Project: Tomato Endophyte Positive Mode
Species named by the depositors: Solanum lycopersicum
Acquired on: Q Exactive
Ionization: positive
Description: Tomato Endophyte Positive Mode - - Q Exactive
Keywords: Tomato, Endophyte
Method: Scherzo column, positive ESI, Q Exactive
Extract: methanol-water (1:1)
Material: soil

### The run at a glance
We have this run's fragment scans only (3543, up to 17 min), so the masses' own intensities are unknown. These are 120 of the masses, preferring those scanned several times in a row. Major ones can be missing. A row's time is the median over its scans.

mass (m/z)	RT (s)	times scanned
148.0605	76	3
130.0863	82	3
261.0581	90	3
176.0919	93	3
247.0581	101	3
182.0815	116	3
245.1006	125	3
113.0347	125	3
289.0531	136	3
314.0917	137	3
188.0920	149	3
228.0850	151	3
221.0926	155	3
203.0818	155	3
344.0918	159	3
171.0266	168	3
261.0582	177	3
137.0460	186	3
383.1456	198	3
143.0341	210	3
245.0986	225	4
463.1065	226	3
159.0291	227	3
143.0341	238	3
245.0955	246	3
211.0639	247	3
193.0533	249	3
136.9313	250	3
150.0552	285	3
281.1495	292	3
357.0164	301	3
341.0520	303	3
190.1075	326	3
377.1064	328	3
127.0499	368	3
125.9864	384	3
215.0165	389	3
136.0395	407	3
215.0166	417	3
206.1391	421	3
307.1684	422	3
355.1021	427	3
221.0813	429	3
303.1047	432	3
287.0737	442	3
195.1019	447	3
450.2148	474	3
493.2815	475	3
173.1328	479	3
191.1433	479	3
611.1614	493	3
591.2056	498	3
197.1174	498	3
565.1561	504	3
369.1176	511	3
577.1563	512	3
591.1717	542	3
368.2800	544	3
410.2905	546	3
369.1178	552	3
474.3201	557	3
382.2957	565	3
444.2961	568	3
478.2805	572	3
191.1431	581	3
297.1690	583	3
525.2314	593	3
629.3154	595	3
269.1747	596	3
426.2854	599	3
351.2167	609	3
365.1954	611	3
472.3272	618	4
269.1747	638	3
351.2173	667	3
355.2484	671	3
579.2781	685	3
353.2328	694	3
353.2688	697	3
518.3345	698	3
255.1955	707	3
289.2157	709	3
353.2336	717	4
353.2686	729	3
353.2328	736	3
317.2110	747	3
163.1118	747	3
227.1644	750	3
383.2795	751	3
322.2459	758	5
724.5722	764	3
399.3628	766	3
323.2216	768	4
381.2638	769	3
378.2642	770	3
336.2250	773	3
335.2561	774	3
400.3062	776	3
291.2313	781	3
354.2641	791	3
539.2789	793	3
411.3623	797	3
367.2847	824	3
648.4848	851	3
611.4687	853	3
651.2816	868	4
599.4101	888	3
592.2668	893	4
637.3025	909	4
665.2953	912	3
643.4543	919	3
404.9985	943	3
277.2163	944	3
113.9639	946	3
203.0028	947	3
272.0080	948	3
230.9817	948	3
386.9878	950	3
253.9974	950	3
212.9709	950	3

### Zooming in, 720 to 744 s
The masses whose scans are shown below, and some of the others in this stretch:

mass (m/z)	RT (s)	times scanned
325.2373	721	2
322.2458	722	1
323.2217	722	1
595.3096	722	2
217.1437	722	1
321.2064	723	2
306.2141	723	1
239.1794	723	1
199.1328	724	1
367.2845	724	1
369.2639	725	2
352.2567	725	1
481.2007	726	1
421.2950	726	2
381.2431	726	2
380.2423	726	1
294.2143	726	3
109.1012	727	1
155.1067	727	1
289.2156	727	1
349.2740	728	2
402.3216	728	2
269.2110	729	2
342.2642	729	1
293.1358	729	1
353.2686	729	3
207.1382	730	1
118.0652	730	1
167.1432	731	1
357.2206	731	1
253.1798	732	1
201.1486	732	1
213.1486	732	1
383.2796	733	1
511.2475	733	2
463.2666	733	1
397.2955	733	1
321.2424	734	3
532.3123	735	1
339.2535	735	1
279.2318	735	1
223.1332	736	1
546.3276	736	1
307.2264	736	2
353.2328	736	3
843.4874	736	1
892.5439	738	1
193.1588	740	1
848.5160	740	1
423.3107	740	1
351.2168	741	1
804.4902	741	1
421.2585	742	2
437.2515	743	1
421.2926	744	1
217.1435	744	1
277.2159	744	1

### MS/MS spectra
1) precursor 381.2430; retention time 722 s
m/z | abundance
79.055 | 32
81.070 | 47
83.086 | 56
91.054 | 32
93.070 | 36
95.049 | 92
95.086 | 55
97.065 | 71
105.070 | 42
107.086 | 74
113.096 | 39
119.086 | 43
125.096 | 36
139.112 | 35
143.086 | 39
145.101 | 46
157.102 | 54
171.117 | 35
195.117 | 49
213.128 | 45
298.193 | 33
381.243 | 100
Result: The ion is C25H33O3+.
Peak assignments:
- 79.055 C6H7+
- 81.070 C6H9+
- 83.086 C6H11+
- 91.054 C7H7+
- 93.070 C7H9+
- 95.049 C6H7O+
- 95.086 C7H11+
- 97.065 C6H9O+
- 105.070 C8H9+
- 107.086 C8H11+
- 113.096 C7H13O+
- 119.086 C9H11+
- 125.096 C8H13O+
- 139.112 C9H15O+
- 143.086 C11H11+
- 145.101 C11H13+
- 157.102 C12H13+
- 171.117 C13H15+
- 195.117 C15H15+
- 213.128 C15H17O+
- 298.193 C20H26O2+•
- 381.243 precursor

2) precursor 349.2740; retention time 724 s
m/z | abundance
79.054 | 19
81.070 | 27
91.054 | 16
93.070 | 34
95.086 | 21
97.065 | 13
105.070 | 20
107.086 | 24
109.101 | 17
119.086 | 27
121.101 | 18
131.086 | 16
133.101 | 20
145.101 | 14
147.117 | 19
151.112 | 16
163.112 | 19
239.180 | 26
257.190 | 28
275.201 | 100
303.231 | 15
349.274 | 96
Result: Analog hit: FA 18:2;O3 | [M+H-2H2O]+ | delta +56.0626 | +C4H8. That gives C22H37O3+. Probably C4H8 more (longer chain); the site is not known. The scaffold is a hypothesis.
Peak assignments:
- 79.054 C6H7+
- 81.070 C6H9+
- 91.054 C7H7+
- 93.070 C7H9+
- 95.086 C7H11+
- 97.065 C6H9O+
- 105.070 C8H9+
- 107.086 C8H11+
- 109.101 C8H13+
- 119.086 C9H11+
- 121.101 C9H13+
- 131.086 C10H11+
- 133.101 C10H13+
- 145.101 C11H13+
- 147.117 C11H15+
- 151.112 C10H15O+
- 163.112 C11H15O+
- 275.201 C18H27O2+
- 349.274 precursor

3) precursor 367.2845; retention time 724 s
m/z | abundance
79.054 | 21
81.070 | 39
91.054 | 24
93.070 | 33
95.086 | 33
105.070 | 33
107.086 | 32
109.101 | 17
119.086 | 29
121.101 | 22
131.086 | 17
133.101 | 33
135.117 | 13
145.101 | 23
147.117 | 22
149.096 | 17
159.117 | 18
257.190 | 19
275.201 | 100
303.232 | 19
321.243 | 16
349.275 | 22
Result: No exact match. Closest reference: FA 18:2;O3 ([M+H-H2O]+ 311.2217), shifted by +56.0626 (+C4H8). That gives C22H39O4+. Most simply C4H8 more (longer chain), position undetermined. The link is tentative.
Peak assignments:
- 79.054 C6H7+
- 81.070 C6H9+
- 91.054 C7H7+
- 93.070 C7H9+
- 95.086 C7H11+
- 105.070 C8H9+
- 107.086 C8H11+
- 109.101 C8H13+
- 119.086 C9H11+
- 121.101 C9H13+
- 131.086 C10H11+
- 133.101 C10H13+
- 135.117 C10H15+
- 145.101 C11H13+
- 147.117 C11H15+
- 149.096 C10H13O+
- 159.117 C12H15+
- 349.275 C22H37O3+

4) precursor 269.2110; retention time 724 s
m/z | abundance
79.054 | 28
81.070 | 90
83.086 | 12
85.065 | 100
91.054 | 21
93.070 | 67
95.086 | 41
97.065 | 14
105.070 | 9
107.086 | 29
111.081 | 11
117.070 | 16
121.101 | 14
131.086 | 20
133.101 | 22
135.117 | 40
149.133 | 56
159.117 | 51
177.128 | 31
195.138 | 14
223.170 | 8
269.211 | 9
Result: Tentative composition C16H29O3+.
Peak assignments:
- 79.054 C6H7+
- 81.070 C6H9+
- 83.086 C6H11+
- 85.065 C5H9O+
- 91.054 C7H7+
- 93.070 C7H9+
- 95.086 C7H11+
- 97.065 C6H9O+
- 105.070 C8H9+
- 107.086 C8H11+
- 111.081 C7H11O+
- 117.070 C9H9+
- 121.101 C9H13+
- 131.086 C10H11+
- 133.101 C10H13+
- 135.117 C10H15+
- 149.133 C11H17+
- 195.138 C12H19O2+
- 223.170 C14H23O2+
- 269.211 precursor

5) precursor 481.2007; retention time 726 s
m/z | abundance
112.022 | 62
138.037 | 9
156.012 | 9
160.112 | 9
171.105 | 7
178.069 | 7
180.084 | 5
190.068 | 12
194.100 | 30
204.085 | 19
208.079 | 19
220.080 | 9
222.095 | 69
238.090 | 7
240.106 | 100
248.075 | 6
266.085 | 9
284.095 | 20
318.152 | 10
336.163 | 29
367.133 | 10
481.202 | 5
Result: Fragments with one fitting formula: 160.112 C11H14N+. Formula candidates: C23H33N2O7S+, score 0.37. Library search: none.

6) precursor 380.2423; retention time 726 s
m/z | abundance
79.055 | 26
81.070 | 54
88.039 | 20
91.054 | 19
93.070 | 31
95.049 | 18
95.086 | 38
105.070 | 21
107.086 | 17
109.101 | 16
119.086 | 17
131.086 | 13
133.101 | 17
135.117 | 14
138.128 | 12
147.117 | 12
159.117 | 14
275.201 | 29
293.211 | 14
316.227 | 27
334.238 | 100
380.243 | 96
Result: The ion is C21H34NO5+.
Peak assignments:
- 79.055 C6H7+
- 81.070 C6H9+
- 88.039 C3H6NO2+
- 91.054 C7H7+
- 93.070 C7H9+
- 95.049 C6H7O+
- 95.086 C7H11+
- 105.070 C8H9+
- 107.086 C8H11+
- 109.101 C8H13+
- 119.086 C9H11+
- 131.086 C10H11+
- 133.101 C10H13+
- 135.117 C10H15+
- 138.128 C9H16N+
- 147.117 C11H15+
- 159.117 C12H15+
- 275.201 C18H27O2+
- 293.211 C18H29O3+
- 316.227 C20H30NO2+
- 334.238 C20H32NO3+
- 380.243 precursor

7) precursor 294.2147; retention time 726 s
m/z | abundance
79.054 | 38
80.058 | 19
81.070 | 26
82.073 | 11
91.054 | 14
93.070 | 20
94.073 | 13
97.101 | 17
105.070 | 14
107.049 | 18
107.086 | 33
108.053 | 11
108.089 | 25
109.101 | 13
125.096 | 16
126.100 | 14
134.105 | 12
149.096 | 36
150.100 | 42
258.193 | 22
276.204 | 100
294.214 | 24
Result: The ion is C18H29O3+. The selected precursor is its M+1 isotope peak.

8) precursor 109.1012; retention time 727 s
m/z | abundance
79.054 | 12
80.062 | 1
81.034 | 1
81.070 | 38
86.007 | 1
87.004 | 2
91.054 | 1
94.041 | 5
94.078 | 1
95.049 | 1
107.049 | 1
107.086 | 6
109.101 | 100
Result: The ion is C8H13+.
Peak assignments:
- 79.054 C6H7+
- 81.070 C6H9+
- 109.101 precursor

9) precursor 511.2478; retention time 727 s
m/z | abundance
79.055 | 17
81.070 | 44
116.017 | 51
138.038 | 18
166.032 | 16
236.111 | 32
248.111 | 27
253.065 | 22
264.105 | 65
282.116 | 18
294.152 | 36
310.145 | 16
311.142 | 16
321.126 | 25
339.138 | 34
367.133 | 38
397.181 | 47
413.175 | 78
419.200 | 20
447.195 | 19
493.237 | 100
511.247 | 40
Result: Tentative composition C25H39N2O7S+. A better scan would help confirm this.
Peak assignments:
- 79.055 C6H7+
- 81.070 C6H9+
- 116.017 C4H6NOS+
- 138.038 C7H8NS+
- 166.032 C8H8NOS+
- 236.111 C13H18NOS+
- 248.111 C14H18NOS+
- 264.105 C14H18NO2S+
- 282.116 C14H20NO3S+
- 294.152 C16H24NO2S+
- 311.142 C15H23N2O3S+
- 321.126 C16H21N2O3S+
- 339.138 C16H23N2O4S+
- 367.133 C17H23N2O5S+
- 397.181 C19H29N2O5S+
- 413.175 C19H29N2O6S+
- 419.200 C22H31N2O4S+
- 447.195 C23H31N2O5S+
- 493.237 C25H37N2O6S+
- 511.247 precursor

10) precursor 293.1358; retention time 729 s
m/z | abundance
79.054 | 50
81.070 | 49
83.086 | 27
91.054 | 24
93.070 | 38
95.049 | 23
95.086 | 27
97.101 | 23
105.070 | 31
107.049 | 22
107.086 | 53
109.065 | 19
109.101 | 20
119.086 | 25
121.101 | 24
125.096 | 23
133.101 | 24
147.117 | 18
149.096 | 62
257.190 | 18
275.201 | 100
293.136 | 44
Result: The ion is C14H22NaO5+. Another ion of the same compound would help confirm this.
Peak assignments:
- 79.054 C6H7+
- 81.070 C6H9+
- 83.086 C6H11+
- 91.054 C7H7+
- 93.070 C7H9+
- 95.049 C6H7O+
- 95.086 C7H11+
- 97.101 C7H13+
- 105.070 C8H9+
- 107.049 C7H7O+
- 107.086 C8H11+
- 109.065 C7H9O+
- 109.101 C8H13+
- 119.086 C9H11+
- 121.101 C9H13+
- 125.096 C8H13O+
- 133.101 C10H13+
- 147.117 C11H15+
- 149.096 C10H13O+
- 293.136 precursor

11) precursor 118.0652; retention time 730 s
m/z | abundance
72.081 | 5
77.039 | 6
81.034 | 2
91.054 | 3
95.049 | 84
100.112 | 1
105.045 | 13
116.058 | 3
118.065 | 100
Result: Tentative composition C8H8N+.

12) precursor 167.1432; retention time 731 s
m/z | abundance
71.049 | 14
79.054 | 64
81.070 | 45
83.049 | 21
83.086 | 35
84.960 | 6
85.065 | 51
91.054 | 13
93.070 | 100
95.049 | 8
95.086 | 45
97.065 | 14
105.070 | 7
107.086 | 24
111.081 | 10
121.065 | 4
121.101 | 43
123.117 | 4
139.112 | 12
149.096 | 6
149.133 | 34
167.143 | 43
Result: Ion C11H19O+, likely [M+H]+ of C11H18O; structure open.
Peak assignments:
- 71.049 C4H7O+
- 79.054 C6H7+
- 81.070 C6H9+
- 83.049 C5H7O+
- 83.086 C6H11+
- 85.065 C5H9O+
- 91.054 C7H7+
- 93.070 C7H9+
- 95.049 C6H7O+
- 95.086 C7H11+
- 97.065 C6H9O+
- 105.070 C8H9+
- 107.086 C8H11+
- 111.081 C7H11O+
- 121.101 C9H13+
- 123.117 C9H15+
- 139.112 C9H15O+
- 149.133 C11H17+
- 167.143 precursor
Ranked candidates for C11H18O [M+H]+:
- 7% 2,4-Undecadienal, CCCCCCC=CC=CC=O
- 6% cyclobutyl(cyclohexyl)methanone, O=C(C1CCCCC1)C1CCC1
- 3% 2,6-dimethylnona-6,8-dien-4-one, C=CC=C(C)CC(=O)CC(C)C
- 84% other

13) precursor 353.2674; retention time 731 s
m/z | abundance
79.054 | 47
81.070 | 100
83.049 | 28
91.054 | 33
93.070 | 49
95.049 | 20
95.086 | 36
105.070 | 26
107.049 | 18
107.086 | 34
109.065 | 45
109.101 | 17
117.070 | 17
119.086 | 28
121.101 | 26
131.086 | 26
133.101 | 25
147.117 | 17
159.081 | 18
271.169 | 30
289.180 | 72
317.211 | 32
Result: Ion C21H37O4+, likely [M+H]+ of C21H36O4; structure open. A better scan would help confirm this.
Peak assignments:
- 79.054 C6H7+
- 81.070 C6H9+
- 83.049 C5H7O+
- 91.054 C7H7+
- 93.070 C7H9+
- 95.049 C6H7O+
- 95.086 C7H11+
- 105.070 C8H9+
- 107.049 C7H7O+
- 107.086 C8H11+
- 109.065 C7H9O+
- 109.101 C8H13+
- 117.070 C9H9+
- 119.086 C9H11+
- 121.101 C9H13+
- 131.086 C10H11+
- 133.101 C10H13+
- 147.117 C11H15+
- 159.081 C11H11O+

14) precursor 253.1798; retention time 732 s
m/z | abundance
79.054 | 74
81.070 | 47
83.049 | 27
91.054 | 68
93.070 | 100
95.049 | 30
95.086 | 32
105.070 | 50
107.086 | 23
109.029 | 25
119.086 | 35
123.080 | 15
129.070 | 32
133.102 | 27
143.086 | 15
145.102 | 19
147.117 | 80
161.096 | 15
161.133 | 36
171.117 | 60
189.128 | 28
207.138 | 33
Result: The ion is C15H25O3+.
Peak assignments:
- 79.054 C6H7+
- 81.070 C6H9+
- 83.049 C5H7O+
- 91.054 C7H7+
- 93.070 C7H9+
- 95.049 C6H7O+
- 95.086 C7H11+
- 105.070 C8H9+
- 107.086 C8H11+
- 109.029 C6H5O2+
- 119.086 C9H11+
- 123.080 C8H11O+
- 129.070 C10H9+
- 133.102 C10H13+
- 147.117 C11H15+
- 161.133 C12H17+
- 171.117 C13H15+
- 189.128 C13H17O+
- 207.138 C13H19O2+

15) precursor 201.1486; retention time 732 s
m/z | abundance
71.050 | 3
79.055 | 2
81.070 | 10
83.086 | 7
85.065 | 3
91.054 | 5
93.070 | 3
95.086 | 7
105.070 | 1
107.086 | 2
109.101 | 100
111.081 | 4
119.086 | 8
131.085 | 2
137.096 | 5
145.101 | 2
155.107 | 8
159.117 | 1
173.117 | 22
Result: The ion is C11H21O3+.
Peak assignments:
- 81.070 C6H9+
- 83.086 C6H11+
- 91.054 C7H7+
- 95.086 C7H11+
- 109.101 C8H13+
- 111.081 C7H11O+
- 119.086 C9H11+
- 137.096 C9H13O+
- 155.107 C9H15O2+
- 173.117 C9H17O3+

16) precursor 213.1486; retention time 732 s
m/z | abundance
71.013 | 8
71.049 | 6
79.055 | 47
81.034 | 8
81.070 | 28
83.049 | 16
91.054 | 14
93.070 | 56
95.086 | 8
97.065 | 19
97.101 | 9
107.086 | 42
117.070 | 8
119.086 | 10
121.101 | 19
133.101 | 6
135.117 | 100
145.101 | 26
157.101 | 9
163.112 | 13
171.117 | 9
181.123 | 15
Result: The ion is C12H21O3+.
Peak assignments:
- 71.013 C3H3O2+
- 71.049 C4H7O+
- 79.055 C6H7+
- 81.034 C5H5O+
- 81.070 C6H9+
- 83.049 C5H7O+
- 91.054 C7H7+
- 93.070 C7H9+
- 95.086 C7H11+
- 97.065 C6H9O+
- 97.101 C7H13+
- 107.086 C8H11+
- 117.070 C9H9+
- 119.086 C9H11+
- 121.101 C9H13+
- 133.101 C10H13+
- 135.117 C10H15+
- 145.101 C11H13+
- 163.112 C11H15O+
- 181.123 C11H17O2+

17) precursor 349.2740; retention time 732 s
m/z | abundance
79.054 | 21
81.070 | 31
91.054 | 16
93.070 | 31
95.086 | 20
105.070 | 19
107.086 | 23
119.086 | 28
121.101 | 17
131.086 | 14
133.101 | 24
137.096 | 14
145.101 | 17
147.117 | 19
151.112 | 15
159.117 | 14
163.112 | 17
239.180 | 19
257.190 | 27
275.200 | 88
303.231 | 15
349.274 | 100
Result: Tentative composition C22H37O3+.
Peak assignments:
- 79.054 C6H7+
- 81.070 C6H9+
- 91.054 C7H7+
- 93.070 C7H9+
- 95.086 C7H11+
- 105.070 C8H9+
- 107.086 C8H11+
- 119.086 C9H11+
- 121.101 C9H13+
- 131.086 C10H11+
- 133.101 C10H13+
- 137.096 C9H13O+
- 145.101 C11H13+
- 147.117 C11H15+
- 151.112 C10H15O+
- 159.117 C12H15+
- 163.112 C11H15O+
- 275.200 C18H27O2+
- 303.231 C20H31O2+
- 349.274 precursor

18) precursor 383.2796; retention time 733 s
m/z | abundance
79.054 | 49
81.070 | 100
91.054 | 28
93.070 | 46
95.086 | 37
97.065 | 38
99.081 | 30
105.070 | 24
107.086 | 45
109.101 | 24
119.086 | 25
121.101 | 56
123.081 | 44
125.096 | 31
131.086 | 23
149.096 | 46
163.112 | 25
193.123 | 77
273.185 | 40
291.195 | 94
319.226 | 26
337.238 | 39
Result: Ion C22H39O5+, likely [M+H]+ of C22H38O5; structure open.
Peak assignments:
- 79.054 C6H7+
- 81.070 C6H9+
- 91.054 C7H7+
- 93.070 C7H9+
- 95.086 C7H11+
- 97.065 C6H9O+
- 99.081 C6H11O+
- 105.070 C8H9+
- 107.086 C8H11+
- 109.101 C8H13+
- 119.086 C9H11+
- 121.101 C9H13+
- 123.081 C8H11O+
- 125.096 C8H13O+
- 131.086 C10H11+
- 149.096 C10H13O+
- 163.112 C11H15O+
- 193.123 C12H17O2+
- 319.226 C20H31O3+
- 337.238 C20H33O4+

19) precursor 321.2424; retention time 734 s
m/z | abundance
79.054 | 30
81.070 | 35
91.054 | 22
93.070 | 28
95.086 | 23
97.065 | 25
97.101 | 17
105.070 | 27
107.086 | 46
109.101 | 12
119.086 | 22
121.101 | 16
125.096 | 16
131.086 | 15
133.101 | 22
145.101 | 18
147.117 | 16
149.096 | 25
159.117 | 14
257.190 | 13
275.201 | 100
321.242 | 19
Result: Tentatively the lipid FA 18:4;O ethyl ester (C20H32O3, [M+H]+).
Peak assignments:
- 79.054 C6H7+
- 81.070 C6H9+
- 91.054 C7H7+
- 93.070 C7H9+
- 95.086 C7H11+
- 97.065 C6H9O+
- 97.101 C7H13+
- 105.070 C8H9+
- 107.086 C8H11+
- 109.101 C8H13+
- 119.086 C9H11+
- 121.101 C9H13+
- 125.096 C8H13O+
- 131.086 C10H11+
- 133.101 C10H13+
- 145.101 C11H13+
- 147.117 C11H15+
- 149.096 C10H13O+
- 159.117 C12H15+
- 257.190 C18H25O+
- 275.201 C18H27O2+
- 321.242 precursor

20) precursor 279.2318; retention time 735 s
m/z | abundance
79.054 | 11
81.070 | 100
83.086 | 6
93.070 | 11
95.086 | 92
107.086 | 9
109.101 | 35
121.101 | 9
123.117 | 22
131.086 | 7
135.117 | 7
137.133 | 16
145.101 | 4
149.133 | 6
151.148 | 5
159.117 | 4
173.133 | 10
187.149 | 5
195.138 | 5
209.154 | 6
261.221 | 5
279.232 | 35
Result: Lipid FA 18:3 (C18H30O2, [M+H]+), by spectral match. Double-bond position and branching are not determined.
Peak assignments:
- 79.054 C6H7+
- 81.070 C6H9+
- 83.086 C6H11+
- 93.070 C7H9+
- 95.086 C7H11+
- 107.086 C8H11+
- 109.101 C8H13+
- 121.101 C9H13+
- 123.117 C9H15+
- 131.086 C10H11+
- 135.117 C10H15+
- 137.133 C10H17+
- 145.101 C11H13+
- 149.133 C11H17+
- 151.148 C11H19+
- 195.138 C12H19O2+
- 209.154 C13H21O2+
- 261.221 C18H29O+
- 279.232 precursor

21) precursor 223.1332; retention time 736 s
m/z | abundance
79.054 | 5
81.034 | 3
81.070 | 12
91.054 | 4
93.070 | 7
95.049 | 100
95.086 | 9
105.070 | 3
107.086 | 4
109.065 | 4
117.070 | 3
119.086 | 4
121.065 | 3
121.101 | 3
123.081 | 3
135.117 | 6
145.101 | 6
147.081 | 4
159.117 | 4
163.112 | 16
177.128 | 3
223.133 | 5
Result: The ion is C13H19O3+.
Peak assignments:
- 79.054 C6H7+
- 81.070 C6H9+
- 91.054 C7H7+
- 93.070 C7H9+
- 95.049 C6H7O+
- 95.086 C7H11+
- 109.065 C7H9O+
- 135.117 C10H15+
- 145.101 C11H13+
- 163.112 C11H15O+
- 223.133 precursor

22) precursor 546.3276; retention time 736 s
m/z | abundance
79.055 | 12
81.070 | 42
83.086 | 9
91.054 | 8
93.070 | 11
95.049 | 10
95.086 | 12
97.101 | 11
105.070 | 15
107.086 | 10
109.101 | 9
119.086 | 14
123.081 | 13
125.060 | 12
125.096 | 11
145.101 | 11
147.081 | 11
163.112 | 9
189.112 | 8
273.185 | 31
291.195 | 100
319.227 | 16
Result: Ion C27H48NO10+, likely [M+NH4]+ of C27H44O10; structure open.
Peak assignments:
- 79.055 C6H7+
- 81.070 C6H9+
- 83.086 C6H11+
- 91.054 C7H7+
- 93.070 C7H9+
- 95.049 C6H7O+
- 95.086 C7H11+
- 97.101 C7H13+
- 105.070 C8H9+
- 107.086 C8H11+
- 109.101 C8H13+
- 119.086 C9H11+
- 123.081 C8H11O+
- 125.060 C7H9O2+
- 125.096 C8H13O+
- 145.101 C11H13+
- 147.081 C10H11O+
- 163.112 C11H15O+
- 189.112 C9H17O4+
- 273.185 C18H25O2+
- 291.195 C18H27O3+
- 319.227 C20H31O3+

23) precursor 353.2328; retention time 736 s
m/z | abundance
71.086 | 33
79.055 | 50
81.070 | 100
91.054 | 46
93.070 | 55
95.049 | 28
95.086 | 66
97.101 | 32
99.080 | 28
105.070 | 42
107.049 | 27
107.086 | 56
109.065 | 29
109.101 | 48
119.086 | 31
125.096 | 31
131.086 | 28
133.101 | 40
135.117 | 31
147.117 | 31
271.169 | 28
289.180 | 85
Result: Tentative composition C20H33O5+.
Peak assignments:
- 71.086 C5H11+
- 79.055 C6H7+
- 81.070 C6H9+
- 91.054 C7H7+
- 93.070 C7H9+
- 95.049 C6H7O+
- 95.086 C7H11+
- 97.101 C7H13+
- 99.080 C6H11O+
- 105.070 C8H9+
- 107.049 C7H7O+
- 107.086 C8H11+
- 109.065 C7H9O+
- 109.101 C8H13+
- 119.086 C9H11+
- 125.096 C8H13O+
- 131.086 C10H11+
- 133.101 C10H13+
- 135.117 C10H15+
- 147.117 C11H15+
- 271.169 C18H23O2+
- 289.180 C18H25O3+

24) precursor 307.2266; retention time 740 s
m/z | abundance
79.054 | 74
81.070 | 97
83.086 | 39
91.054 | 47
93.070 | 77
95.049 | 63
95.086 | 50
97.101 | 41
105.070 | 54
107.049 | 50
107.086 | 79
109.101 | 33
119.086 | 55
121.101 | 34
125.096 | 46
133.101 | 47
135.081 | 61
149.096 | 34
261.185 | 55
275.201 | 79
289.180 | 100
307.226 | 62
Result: The ion is C19H31O3+.
Peak assignments:
- 79.054 C6H7+
- 81.070 C6H9+
- 83.086 C6H11+
- 91.054 C7H7+
- 93.070 C7H9+
- 95.049 C6H7O+
- 95.086 C7H11+
- 97.101 C7H13+
- 105.070 C8H9+
- 107.049 C7H7O+
- 107.086 C8H11+
- 109.101 C8H13+
- 119.086 C9H11+
- 121.101 C9H13+
- 125.096 C8H13O+
- 133.101 C10H13+
- 135.081 C9H11O+
- 149.096 C10H13O+
- 261.185 C17H25O2+
- 275.201 C18H27O2+
- 307.226 precursor

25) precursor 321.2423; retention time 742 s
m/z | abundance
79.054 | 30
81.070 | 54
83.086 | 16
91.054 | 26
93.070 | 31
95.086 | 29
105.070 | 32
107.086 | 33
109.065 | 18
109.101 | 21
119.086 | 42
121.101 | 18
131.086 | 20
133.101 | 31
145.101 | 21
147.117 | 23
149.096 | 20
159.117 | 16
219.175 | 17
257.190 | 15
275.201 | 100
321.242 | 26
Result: Tentatively the lipid FA 18:4;O ethyl ester (C20H32O3, [M+H]+).
Peak assignments:
- 79.054 C6H7+
- 81.070 C6H9+
- 83.086 C6H11+
- 91.054 C7H7+
- 93.070 C7H9+
- 95.086 C7H11+
- 105.070 C8H9+
- 107.086 C8H11+
- 109.065 C7H9O+
- 109.101 C8H13+
- 119.086 C9H11+
- 121.101 C9H13+
- 131.086 C10H11+
- 133.101 C10H13+
- 145.101 C11H13+
- 147.117 C11H15+
- 149.096 C10H13O+
- 159.117 C12H15+
- 219.175 C15H23O+
- 257.190 C18H25O+
- 275.201 C18H27O2+
- 321.242 precursor

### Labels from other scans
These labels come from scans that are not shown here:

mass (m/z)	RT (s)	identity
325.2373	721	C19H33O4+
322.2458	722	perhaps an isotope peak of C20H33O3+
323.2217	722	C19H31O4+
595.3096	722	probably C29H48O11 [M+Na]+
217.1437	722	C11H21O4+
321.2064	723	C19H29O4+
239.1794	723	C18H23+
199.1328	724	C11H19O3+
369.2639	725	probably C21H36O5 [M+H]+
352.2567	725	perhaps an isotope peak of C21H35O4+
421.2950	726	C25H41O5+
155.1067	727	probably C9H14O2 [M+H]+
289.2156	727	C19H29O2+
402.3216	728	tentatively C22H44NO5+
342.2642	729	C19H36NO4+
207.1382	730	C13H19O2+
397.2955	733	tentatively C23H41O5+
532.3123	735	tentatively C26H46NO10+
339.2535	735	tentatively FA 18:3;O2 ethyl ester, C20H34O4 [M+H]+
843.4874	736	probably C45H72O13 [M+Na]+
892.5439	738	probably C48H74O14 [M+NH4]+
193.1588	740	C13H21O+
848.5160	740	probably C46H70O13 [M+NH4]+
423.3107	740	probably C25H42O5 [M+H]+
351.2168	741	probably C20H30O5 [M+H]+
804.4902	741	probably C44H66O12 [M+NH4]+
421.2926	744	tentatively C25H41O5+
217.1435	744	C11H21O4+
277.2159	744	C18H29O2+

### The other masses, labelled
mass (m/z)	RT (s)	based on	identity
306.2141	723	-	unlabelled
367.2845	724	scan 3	C22H39O4+
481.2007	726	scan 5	unlabelled
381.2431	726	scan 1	C25H33O3+
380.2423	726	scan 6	C21H34NO5+
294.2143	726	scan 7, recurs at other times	perhaps an isotope peak of C18H29O3+ (perhaps background, or a peak's tail)
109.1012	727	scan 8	C8H13+
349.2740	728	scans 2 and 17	C22H37O3+
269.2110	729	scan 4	tentatively C16H29O3+
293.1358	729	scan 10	probably C14H22NaO5+
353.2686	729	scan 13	probably C21H36O4 [M+H]+
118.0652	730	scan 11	tentatively C8H8N+
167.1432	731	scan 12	probably C11H18O [M+H]+
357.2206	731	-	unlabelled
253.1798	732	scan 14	C15H25O3+
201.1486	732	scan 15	C11H21O3+
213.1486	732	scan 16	C12H21O3+
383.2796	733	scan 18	probably C22H38O5 [M+H]+
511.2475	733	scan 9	tentatively C25H39N2O7S+
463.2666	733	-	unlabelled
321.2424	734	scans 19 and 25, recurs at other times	tentatively FA 18:4;O ethyl ester, C20H32O3 [M+H]+ (perhaps background, or a peak's tail)
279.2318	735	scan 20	putatively FA 18:3, C18H30O2 [M+H]+
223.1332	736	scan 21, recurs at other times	C13H19O3+ (perhaps background, or a peak's tail)
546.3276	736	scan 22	probably C27H44O10 [M+NH4]+
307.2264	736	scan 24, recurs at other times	C19H31O3+ (perhaps background, or a peak's tail)
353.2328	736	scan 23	tentatively C20H33O5+
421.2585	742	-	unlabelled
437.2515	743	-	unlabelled